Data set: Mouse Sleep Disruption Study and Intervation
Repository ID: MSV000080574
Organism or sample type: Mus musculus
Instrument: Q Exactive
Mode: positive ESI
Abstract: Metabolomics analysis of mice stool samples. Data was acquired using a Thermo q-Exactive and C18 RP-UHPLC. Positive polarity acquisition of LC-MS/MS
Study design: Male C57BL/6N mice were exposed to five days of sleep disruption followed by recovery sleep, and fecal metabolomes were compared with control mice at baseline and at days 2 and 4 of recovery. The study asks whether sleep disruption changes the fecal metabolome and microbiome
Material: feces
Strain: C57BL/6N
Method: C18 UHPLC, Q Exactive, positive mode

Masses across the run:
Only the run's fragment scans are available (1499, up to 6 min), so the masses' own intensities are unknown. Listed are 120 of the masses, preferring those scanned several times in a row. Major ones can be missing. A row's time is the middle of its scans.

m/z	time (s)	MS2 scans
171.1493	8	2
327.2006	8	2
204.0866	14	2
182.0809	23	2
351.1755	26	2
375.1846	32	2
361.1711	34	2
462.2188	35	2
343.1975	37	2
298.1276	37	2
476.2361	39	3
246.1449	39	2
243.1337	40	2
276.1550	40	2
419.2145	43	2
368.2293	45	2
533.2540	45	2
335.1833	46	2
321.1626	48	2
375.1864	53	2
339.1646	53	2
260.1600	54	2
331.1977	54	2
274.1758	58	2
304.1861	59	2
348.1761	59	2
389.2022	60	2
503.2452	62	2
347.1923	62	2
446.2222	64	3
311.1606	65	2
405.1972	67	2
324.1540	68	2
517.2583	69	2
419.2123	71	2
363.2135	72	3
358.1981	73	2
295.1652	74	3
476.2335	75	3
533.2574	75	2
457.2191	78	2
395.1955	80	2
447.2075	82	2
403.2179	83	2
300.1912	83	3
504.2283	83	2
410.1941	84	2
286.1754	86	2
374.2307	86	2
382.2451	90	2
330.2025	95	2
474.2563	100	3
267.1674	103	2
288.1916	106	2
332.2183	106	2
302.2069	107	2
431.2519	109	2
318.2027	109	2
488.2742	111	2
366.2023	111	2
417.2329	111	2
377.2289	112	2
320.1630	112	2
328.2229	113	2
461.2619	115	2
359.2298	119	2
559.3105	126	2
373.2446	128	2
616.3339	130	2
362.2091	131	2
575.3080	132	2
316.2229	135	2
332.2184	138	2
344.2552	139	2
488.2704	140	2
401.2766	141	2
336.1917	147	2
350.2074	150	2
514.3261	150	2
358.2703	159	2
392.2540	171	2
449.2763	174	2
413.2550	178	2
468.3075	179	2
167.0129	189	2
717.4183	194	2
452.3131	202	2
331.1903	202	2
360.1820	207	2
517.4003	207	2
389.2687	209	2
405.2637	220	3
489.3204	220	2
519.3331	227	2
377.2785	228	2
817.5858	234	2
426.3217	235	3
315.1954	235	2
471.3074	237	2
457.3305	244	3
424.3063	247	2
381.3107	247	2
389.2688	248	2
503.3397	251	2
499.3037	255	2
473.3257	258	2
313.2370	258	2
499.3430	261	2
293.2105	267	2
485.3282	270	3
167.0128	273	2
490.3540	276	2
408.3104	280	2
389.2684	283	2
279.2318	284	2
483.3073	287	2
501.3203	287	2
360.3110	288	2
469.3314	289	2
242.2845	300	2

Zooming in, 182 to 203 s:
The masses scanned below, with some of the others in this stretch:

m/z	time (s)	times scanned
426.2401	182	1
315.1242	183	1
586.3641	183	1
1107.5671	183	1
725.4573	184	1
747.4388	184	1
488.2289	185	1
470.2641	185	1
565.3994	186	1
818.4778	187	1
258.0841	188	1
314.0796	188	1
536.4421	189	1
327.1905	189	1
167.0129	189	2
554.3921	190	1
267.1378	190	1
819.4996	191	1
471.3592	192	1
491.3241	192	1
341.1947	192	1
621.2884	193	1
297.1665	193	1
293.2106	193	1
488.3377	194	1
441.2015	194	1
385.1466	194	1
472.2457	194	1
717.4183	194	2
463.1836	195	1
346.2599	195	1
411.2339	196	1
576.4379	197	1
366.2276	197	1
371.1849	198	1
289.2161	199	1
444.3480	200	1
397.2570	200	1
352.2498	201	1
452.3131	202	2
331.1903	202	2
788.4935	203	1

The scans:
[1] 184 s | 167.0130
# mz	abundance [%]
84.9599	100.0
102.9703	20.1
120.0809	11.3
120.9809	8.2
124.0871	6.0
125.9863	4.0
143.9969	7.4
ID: Likely calcium adduct ion: CaC5H7N2O2+. (p = 0.86)

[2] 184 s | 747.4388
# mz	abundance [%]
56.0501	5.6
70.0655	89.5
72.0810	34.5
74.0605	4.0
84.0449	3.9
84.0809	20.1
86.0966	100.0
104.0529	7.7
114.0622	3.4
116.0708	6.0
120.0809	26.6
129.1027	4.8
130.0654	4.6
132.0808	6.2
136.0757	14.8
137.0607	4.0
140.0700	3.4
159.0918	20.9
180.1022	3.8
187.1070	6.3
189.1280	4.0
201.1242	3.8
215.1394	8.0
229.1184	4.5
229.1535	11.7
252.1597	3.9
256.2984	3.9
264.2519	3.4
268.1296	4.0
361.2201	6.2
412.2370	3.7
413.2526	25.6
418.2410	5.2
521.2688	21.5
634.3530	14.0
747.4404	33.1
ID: Likely formula C34H60N8O9 ([M+Na]+, ion C34H60N8NaO9+). This ion alone may not settle the call. (p = 0.91).
Fragment ions:
  m/z 56.0501 C3H6N+
  m/z 70.0655 C4H8N+
  m/z 72.0810 C4H10N+
  m/z 74.0605 C3H8NO+
  m/z 84.0809 C5H10N+
  m/z 86.0966 C5H12N+
  m/z 116.0708 C5H10NO2+
  m/z 129.1027 C6H13N2O+
  m/z 130.0654 C9H8N+
  m/z 132.0808 C9H10N+
  m/z 136.0757 C8H10NO+
  m/z 137.0607 C8H9O2+
  m/z 159.0918 C10H11N2+
  m/z 187.1070 C8H15N2O3+
  m/z 215.1394 C10H19N2O3+
  m/z 747.4404 C34H60N8NaO9+ precursor

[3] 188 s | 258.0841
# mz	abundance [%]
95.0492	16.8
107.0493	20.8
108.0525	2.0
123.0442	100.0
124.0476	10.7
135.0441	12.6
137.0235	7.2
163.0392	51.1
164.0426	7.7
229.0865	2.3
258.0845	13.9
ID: Tentatively Dihydrodaidzein, O=C1c2ccc(O)cc2OCC1c1ccc(O)cc1 (C15H12O4, [M+H]+). The selected precursor is its M+1 isotope peak. (p = 0.69)

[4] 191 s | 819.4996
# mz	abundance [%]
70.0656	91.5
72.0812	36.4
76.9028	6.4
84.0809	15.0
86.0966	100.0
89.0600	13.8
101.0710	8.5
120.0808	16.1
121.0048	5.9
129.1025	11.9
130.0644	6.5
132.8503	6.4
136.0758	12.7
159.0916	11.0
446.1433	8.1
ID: Likely formula C22H35NO6 ([2M+H]+, ion C44H71N2O12+). This ion alone may not settle the call. (p = 0.71).
Fragment ions:
  m/z 70.0656 C4H8N+
  m/z 72.0812 C4H10N+
  m/z 84.0809 C5H10N+
  m/z 86.0966 C5H12N+
  m/z 101.0710 C4H9N2O+
  m/z 129.1025 C6H13N2O+
  m/z 130.0644 C9H8N+
  m/z 136.0758 C8H10NO+
  m/z 159.0916 C10H11N2+
  m/z 446.1433 C22H24NO9+

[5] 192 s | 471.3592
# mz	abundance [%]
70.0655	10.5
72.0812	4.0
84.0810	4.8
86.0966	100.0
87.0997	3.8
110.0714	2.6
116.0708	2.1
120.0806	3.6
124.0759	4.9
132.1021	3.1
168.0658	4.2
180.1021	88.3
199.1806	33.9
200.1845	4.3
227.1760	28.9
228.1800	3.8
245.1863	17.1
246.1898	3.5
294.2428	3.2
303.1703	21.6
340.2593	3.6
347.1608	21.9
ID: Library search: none. Ranked ion formulas (unconfirmed): C29H47N2O3+, score 0.28. By mass alone: 86.0966 C5H12N+, 70.0655 C4H8N+. Possible markers: 86.0966 (leucine or isoleucine immonium).

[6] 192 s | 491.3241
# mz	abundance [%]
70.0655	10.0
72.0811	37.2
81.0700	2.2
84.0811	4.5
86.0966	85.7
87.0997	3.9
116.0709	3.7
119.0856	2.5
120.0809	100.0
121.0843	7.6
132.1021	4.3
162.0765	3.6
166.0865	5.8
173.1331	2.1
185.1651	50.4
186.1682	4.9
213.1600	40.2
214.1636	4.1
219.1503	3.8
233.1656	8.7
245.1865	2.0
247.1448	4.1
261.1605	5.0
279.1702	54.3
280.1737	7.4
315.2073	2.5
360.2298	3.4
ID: Tentatively CC(C)CC(N)C(=O)NC(CC(C)C)C(=O)NC(C(=O)NC(Cc1ccccc1)C(=O)O)C(C)C or a related isomer (C26H42N4O5, [M+H]+). (p = 0.53).
Fragment ions:
  m/z 70.0655 C4H8N+
  m/z 72.0811 C4H10N+
  m/z 84.0811 C5H10N+
  m/z 86.0966 C5H12N+
  m/z 132.1021 C6H14NO2+
  m/z 166.0865 C9H12NO2+
  m/z 185.1651 C10H21N2O+
  m/z 213.1600 C11H21N2O2+
  m/z 233.1656 C14H21N2O+
  m/z 247.1448 C14H19N2O2+
  m/z 261.1605 C15H21N2O2+
  m/z 279.1702 C15H23N2O3+

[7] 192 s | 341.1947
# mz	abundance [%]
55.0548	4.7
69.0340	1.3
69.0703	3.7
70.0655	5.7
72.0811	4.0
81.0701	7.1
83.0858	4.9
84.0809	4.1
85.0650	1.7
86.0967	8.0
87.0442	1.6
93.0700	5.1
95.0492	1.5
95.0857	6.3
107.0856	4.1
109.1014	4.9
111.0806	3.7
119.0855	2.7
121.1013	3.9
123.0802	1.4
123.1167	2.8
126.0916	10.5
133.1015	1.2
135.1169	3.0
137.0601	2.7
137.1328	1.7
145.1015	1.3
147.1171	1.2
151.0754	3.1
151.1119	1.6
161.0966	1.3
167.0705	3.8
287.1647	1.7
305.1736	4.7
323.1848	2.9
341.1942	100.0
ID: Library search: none. No confident formula. Mass differences fit H2O to 323.1848, 2 H2O to 305.1736. By mass alone: 151.1119 C10H15O+, 147.1171 C11H15+, 145.1015 C11H13+, 137.1328 C10H17+, 135.1169 C10H15+, 133.1015 C10H13+, 126.0916 C7H12NO+, 123.1167 C9H15+, 121.1013 C9H13+, 119.0855 C9H11+, 111.0806 C7H11O+, 109.1014 C8H13+, 107.0856 C8H11+, 95.0857 C7H11+, 95.0492 C6H7O+, 93.0700 C7H9+, 87.0442 C4H7O2+, 86.0967 C5H12N+, 85.0650 C5H9O+, 84.0809 C5H10N+, 83.0858 C6H11+, 81.0701 C6H9+, 72.0811 C4H10N+, 70.0655 C4H8N+, 69.0703 C5H9+, 69.0340 C4H5O+, 55.0548 C4H7+. Possible markers: 86.0967 (leucine or isoleucine immonium), 84.0809 (lysine or pipecolate immonium), 70.0655 (proline immonium).

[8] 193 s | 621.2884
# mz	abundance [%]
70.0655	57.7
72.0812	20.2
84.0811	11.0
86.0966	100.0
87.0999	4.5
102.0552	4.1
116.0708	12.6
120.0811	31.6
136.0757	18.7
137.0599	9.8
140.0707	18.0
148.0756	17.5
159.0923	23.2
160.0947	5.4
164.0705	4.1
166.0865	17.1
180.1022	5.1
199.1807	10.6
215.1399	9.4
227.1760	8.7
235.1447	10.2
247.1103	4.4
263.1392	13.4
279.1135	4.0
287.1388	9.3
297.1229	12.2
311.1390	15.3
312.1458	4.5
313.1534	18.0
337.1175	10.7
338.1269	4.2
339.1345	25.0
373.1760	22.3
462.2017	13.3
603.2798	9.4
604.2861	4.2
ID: Likely formula C33H40N4O8 ([M+H]+, ion C33H41N4O8+). A better scan would help confirm this. (p = 0.80).
Fragment ions:
  m/z 70.0655 C4H8N+
  m/z 72.0812 C4H10N+
  m/z 84.0811 C5H10N+
  m/z 86.0966 C5H12N+
  m/z 102.0552 C4H8NO2+
  m/z 116.0708 C5H10NO2+
  m/z 136.0757 C8H10NO+
  m/z 137.0599 C8H9O2+
  m/z 140.0707 C7H10NO2+
  m/z 148.0756 C9H10NO+
  m/z 159.0923 C10H11N2+
  m/z 164.0705 C9H10NO2+
  m/z 166.0865 C9H12NO2+
  m/z 180.1022 C10H14NO2+
  m/z 199.1807 C11H23N2O+
  m/z 215.1399 C10H19N2O3+
  m/z 227.1760 C12H23N2O2+
  m/z 235.1447 C13H19N2O2+
  m/z 263.1392 C14H19N2O3+
  m/z 279.1135 C17H15N2O2+
  m/z 287.1388 C16H19N2O3+
  m/z 297.1229 C17H17N2O3+
  m/z 311.1390 C18H19N2O3+
  m/z 312.1458 C15H22NO6+
  m/z 313.1534 C18H21N2O3+
  m/z 337.1175 C19H17N2O4+
  m/z 339.1345 C19H19N2O4+
  m/z 373.1760 C20H25N2O5+
  m/z 462.2017 C26H28N3O5+
  m/z 603.2798 C33H39N4O7+ (H2O lost)

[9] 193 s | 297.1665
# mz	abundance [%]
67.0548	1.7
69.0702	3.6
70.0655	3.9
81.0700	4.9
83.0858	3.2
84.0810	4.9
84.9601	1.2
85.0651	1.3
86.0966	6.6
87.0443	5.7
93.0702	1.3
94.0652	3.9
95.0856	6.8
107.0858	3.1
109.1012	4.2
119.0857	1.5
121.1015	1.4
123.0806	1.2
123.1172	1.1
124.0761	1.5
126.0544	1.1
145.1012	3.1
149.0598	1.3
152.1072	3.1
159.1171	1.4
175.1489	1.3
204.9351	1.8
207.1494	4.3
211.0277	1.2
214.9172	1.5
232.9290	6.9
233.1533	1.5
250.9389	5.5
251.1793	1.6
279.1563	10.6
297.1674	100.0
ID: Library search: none. No confident formula. Mass differences fit H2O to 279.1563. By mass alone: 159.1171 C12H15+, 145.1012 C11H13+, 123.1172 C9H15+, 121.1015 C9H13+, 119.0857 C9H11+, 109.1012 C8H13+, 107.0858 C8H11+, 95.0856 C7H11+, 94.0652 C6H8N+, 93.0702 C7H9+, 87.0443 C4H7O2+, 86.0966 C5H12N+, 85.0651 C5H9O+, 84.0810 C5H10N+, 83.0858 C6H11+, 81.0700 C6H9+, 70.0655 C4H8N+, 69.0702 C5H9+, 67.0548 C5H7+. Possible markers: 86.0966 (leucine or isoleucine immonium), 84.0810 (lysine or pipecolate immonium), 70.0655 (proline immonium).

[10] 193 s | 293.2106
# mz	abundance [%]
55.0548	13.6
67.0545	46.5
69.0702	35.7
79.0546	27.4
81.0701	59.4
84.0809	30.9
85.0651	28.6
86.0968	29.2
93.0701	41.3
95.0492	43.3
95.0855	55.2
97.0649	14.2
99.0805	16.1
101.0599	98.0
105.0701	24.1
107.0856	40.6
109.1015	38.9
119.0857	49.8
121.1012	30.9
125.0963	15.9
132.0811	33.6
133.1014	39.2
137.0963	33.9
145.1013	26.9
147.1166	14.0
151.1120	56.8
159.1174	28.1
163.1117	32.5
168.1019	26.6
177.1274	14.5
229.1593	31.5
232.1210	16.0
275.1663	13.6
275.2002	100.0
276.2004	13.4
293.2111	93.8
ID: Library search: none. No confident formula. Mass differences fit H2O to 275.2002. By mass alone: 159.1174 C12H15+, 151.1120 C10H15O+, 147.1166 C11H15+, 145.1013 C11H13+, 137.0963 C9H13O+, 133.1014 C10H13+, 125.0963 C8H13O+, 121.1012 C9H13+, 119.0857 C9H11+, 109.1015 C8H13+, 107.0856 C8H11+, 105.0701 C8H9+, 101.0599 C5H9O2+, 95.0855 C7H11+, 93.0701 C7H9+, 86.0968 C5H12N+, 85.0651 C5H9O+, 84.0809 C5H10N+, 81.0701 C6H9+, 79.0546 C6H7+, 69.0702 C5H9+, 67.0545 C5H7+, 55.0548 C4H7+. Possible markers: 86.0968 (leucine or isoleucine immonium), 84.0809 (lysine or pipecolate immonium).

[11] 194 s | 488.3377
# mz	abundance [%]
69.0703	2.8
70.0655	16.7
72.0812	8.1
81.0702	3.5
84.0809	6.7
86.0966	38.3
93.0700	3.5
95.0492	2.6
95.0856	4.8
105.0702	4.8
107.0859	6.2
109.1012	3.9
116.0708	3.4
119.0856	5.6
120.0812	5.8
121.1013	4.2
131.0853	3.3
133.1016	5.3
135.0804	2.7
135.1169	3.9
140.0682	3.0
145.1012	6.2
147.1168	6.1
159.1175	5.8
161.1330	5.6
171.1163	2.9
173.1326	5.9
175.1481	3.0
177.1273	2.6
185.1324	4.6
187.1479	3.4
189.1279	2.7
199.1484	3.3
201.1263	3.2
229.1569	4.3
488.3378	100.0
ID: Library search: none. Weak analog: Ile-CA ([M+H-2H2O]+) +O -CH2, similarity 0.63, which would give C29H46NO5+. Ranked ion formulas (unconfirmed): C29H46NO5+, score 0.86. If C29H46NO5+: assigned ions: 199.1484 C15H19+, 189.1279 C13H17O+, 187.1479 C14H19+, 185.1324 C14H17+, 177.1273 C12H17O+, 175.1481 C13H19+, 173.1326 C13H17+, 171.1163 C13H15+, 161.1330 C12H17+, 159.1175 C12H15+, 147.1168 C11H15+, 145.1012 C11H13+, 135.1169 C10H15+, 135.0804 C9H11O+, 133.1016 C10H13+, 131.0853 C10H11+, 121.1013 C9H13+, 119.0856 C9H11+, 116.0708 C5H10NO2+, 109.1012 C8H13+, 107.0859 C8H11+, 105.0702 C8H9+, 95.0856 C7H11+, 95.0492 C6H7O+, 93.0700 C7H9+, 86.0966 C5H12N+, 84.0809 C5H10N+, 81.0702 C6H9+, 72.0812 C4H10N+, 70.0655 C4H8N+, 69.0703 C5H9+.

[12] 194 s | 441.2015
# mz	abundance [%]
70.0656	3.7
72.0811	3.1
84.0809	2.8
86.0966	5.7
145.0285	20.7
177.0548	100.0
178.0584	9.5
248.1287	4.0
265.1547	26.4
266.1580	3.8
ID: C24H28N2O6, [M+H]+: Diferuloyl putrescine or an isomer (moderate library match). COc1cc(C=CC(=O)NCCCCNC(=O)C=Cc2ccc(O)c(OC)c2)ccc1O. Belongs to Phenols.
Fragment ions:
  m/z 145.0285 C9H5O2+
  m/z 177.0548 C10H9O3+
  m/z 248.1287 C14H18NO3+
  m/z 265.1547 C14H21N2O3+

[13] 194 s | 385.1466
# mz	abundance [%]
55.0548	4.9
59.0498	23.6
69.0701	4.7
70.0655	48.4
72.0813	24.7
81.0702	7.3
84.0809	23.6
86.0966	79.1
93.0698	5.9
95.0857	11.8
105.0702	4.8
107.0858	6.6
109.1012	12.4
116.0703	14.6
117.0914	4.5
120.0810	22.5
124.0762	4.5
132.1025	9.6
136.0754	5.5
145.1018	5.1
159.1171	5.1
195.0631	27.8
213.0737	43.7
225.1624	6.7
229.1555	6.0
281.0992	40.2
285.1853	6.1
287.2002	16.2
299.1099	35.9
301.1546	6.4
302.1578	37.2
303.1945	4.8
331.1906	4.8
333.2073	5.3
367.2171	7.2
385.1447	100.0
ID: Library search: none. No confident formula. By mass alone: 159.1171 C12H15+, 145.1018 C11H13+, 132.1025 C6H14NO2+, 124.0762 C7H10NO+, 117.0914 C6H13O2+, 116.0703 C5H10NO2+, 109.1012 C8H13+, 107.0858 C8H11+, 105.0702 C8H9+, 95.0857 C7H11+, 93.0698 C7H9+, 86.0966 C5H12N+, 84.0809 C5H10N+, 81.0702 C6H9+, 72.0813 C4H10N+, 70.0655 C4H8N+, 69.0701 C5H9+, 59.0498 C3H7O+, 55.0548 C4H7+. Possible markers: 86.0966 (leucine or isoleucine immonium), 84.0809 (lysine or pipecolate immonium), 70.0655 (proline immonium).

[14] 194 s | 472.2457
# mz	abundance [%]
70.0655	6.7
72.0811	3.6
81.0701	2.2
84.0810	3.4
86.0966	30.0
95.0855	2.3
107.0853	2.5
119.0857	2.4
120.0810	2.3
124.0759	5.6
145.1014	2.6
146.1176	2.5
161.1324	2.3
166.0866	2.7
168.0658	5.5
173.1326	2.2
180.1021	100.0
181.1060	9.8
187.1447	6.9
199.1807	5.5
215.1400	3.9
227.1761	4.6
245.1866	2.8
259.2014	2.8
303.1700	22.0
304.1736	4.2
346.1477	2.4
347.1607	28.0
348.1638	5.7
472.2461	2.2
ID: Best ion formula, uncertain: C25H34N3O6+. This spectrum alone may not be enough to confirm it. (p = 0.56).
Fragment ions:
  m/z 70.0655 C4H8N+
  m/z 86.0966 C5H12N+
  m/z 124.0759 C7H10NO+
  m/z 168.0658 C8H10NO3+
  m/z 180.1021 C10H14NO2+
  m/z 187.1447 C9H19N2O2+
  m/z 199.1807 C11H23N2O+
  m/z 227.1761 C12H23N2O2+
  m/z 303.1700 C17H23N2O3+
  m/z 347.1607 C18H23N2O5+
  m/z 472.2461 C25H34N3O6+ precursor
Ranked candidates for C25H33N3O6 [M+H]+:
  O=C(C=Cc1ccc(O)c(O)c1)NCCCCNCCCNC(=O)CCc1ccc(O)c(O)c1 (0.10)
  NCCCCN(CCCNC(=O)CCc1ccc(O)c(O)c1)C(=O)C=Cc1ccc(O)c(O)c1 (in silico) (0.03)
  other (0.87)

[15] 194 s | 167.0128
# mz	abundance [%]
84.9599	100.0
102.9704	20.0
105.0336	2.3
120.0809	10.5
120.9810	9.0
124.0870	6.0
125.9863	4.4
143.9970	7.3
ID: Likely calcium adduct ion: CaC5H7N2O2+. (p = 0.86)

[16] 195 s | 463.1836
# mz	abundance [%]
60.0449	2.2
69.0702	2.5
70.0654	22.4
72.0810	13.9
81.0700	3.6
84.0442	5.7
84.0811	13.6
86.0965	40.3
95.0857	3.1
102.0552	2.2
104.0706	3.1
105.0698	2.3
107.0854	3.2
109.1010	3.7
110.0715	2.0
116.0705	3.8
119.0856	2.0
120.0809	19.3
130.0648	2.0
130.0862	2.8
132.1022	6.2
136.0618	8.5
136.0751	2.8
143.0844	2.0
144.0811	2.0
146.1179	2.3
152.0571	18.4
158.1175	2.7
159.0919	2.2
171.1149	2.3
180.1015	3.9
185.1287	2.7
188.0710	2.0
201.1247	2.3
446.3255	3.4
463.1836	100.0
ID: Appears at about the same time as scan 12, and together they fit one molecule, C24H28N2O6, as [M+H]+ there and [M+Na]+ here. Tentatively Diferuloyl putrescine, COc1cc(C=CC(=O)NCCCCNC(=O)C=Cc2ccc(O)c(OC)c2)ccc1O (C24H28N2O6, [M+Na]+). (p = 0.61). Likely class: Cinnamic acids and derivatives. A better scan would help confirm this.
Fragment ions:
  m/z 60.0449 C2H6NO+
  m/z 69.0702 C5H9+
  m/z 70.0654 C4H8N+
  m/z 72.0810 C4H10N+
  m/z 81.0700 C6H9+
  m/z 84.0442 C4H6NO+
  m/z 84.0811 C5H10N+
  m/z 86.0965 C5H12N+
  m/z 95.0857 C7H11+
  m/z 102.0552 C4H8NO2+
  m/z 104.0706 C4H10NO2+
  m/z 105.0698 C8H9+
  m/z 107.0854 C8H11+
  m/z 109.1010 C8H13+
  m/z 116.0705 C5H10NO2+
  m/z 119.0856 C9H11+
  m/z 130.0648 C9H8N+
  m/z 130.0862 C6H12NO2+
  m/z 132.1022 C6H14NO2+
  m/z 136.0751 C8H10NO+
  m/z 144.0811 C10H10N+
  m/z 146.1179 C7H16NO2+
  m/z 158.1175 C8H16NO2+
  m/z 159.0919 C10H11N2+
  m/z 180.1015 C10H14NO2+
  m/z 185.1287 C9H17N2O2+
  m/z 188.0710 C11H10NO2+
  m/z 201.1247 C12H18NaO+
  m/z 463.1836 C24H28N2NaO6+ precursor
Ranked candidates for C24H28N2O6 [M+Na]+:
  Diferuloyl putrescine, COc1cc(C=CC(=O)NCCCCNC(=O)C=Cc2ccc(O)c(OC)c2)ccc1O (0.61)
  COc1ccc(C=CC(=O)NCCCCNC(=O)C=Cc2ccc(OC)c(O)c2)cc1O (0.04)
  other (0.35)

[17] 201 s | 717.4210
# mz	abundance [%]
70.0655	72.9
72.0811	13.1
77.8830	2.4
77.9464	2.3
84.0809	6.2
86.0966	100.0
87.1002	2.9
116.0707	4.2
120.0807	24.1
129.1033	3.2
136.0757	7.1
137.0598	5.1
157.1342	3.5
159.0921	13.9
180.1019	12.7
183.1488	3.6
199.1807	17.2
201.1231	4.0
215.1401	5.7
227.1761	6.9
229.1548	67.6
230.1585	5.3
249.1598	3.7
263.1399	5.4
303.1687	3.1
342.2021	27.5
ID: Best ion formula, uncertain: C36H57N6O9+. (p = 0.80).
Fragment ions:
  m/z 70.0655 C4H8N+
  m/z 72.0811 C4H10N+
  m/z 84.0809 C5H10N+
  m/z 86.0966 C5H12N+
  m/z 116.0707 C5H10NO2+
  m/z 136.0757 C8H10NO+
  m/z 137.0598 C8H9O2+
  m/z 159.0921 C10H11N2+
  m/z 180.1019 C10H14NO2+
  m/z 199.1807 C11H23N2O+
  m/z 215.1401 C10H19N2O3+
  m/z 227.1761 C12H23N2O2+
  m/z 229.1548 C11H21N2O3+
  m/z 263.1399 C14H19N2O3+
  m/z 342.2021 C16H28N3O5+

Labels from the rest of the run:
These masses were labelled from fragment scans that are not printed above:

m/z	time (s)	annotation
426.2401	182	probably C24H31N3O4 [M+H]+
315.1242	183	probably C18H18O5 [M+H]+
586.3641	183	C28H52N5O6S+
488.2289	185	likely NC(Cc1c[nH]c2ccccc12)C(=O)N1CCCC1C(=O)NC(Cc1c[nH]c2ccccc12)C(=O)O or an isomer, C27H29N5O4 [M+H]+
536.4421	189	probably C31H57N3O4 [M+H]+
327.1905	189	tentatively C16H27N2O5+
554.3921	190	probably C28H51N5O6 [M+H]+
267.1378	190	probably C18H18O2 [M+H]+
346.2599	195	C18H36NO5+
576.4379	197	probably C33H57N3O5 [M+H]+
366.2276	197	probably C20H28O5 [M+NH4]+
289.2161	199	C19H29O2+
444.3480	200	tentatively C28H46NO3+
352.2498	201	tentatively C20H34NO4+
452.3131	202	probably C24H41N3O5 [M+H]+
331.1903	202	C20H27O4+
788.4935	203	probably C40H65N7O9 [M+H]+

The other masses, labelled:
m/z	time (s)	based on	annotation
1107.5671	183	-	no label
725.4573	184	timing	probably [M+H]+ of the molecule that gives 747.4388 (C34H60N8O9)
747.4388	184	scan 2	probably C34H60N8O9 [M+Na]+
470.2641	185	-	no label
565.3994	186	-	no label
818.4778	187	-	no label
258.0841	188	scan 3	perhaps an isotope peak of C15H13O4+
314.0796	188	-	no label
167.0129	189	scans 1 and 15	probably a calcium adduct ion
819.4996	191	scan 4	probably C22H35NO6 [2M+H]+
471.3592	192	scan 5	no label
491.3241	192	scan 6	tentatively CC(C)CC(N)C(=O)NC(CC(C)C)C(=O)NC(C(=O)NC(Cc1ccccc1)C(=O)O)C(C)C or an isomer, C26H42N4O5 [M+H]+
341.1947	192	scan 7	no label
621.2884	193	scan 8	probably C33H40N4O8 [M+H]+
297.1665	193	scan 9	no label
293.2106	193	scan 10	no label
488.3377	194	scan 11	no label
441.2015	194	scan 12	tentatively Diferuloyl putrescine or an isomer, C24H28N2O6 [M+H]+
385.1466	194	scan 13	no label
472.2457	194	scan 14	tentatively C25H34N3O6+
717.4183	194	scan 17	tentatively C36H57N6O9+
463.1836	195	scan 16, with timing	probably [M+Na]+ of the molecule that gives 441.2015 (tentatively Diferuloyl putrescine or an isomer)
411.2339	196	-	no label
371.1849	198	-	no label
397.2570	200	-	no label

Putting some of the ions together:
- At 184 s, 2 masses probably come from one molecule, C34H60N8O9: 747.4388 [M+Na]+ and 725.4573 [M+H]+.
- At 194 s, 2 masses probably come from one molecule, tentatively Diferuloyl putrescine or an isomer (C24H28N2O6): 441.2015 [M+H]+ and 463.1836 [M+Na]+.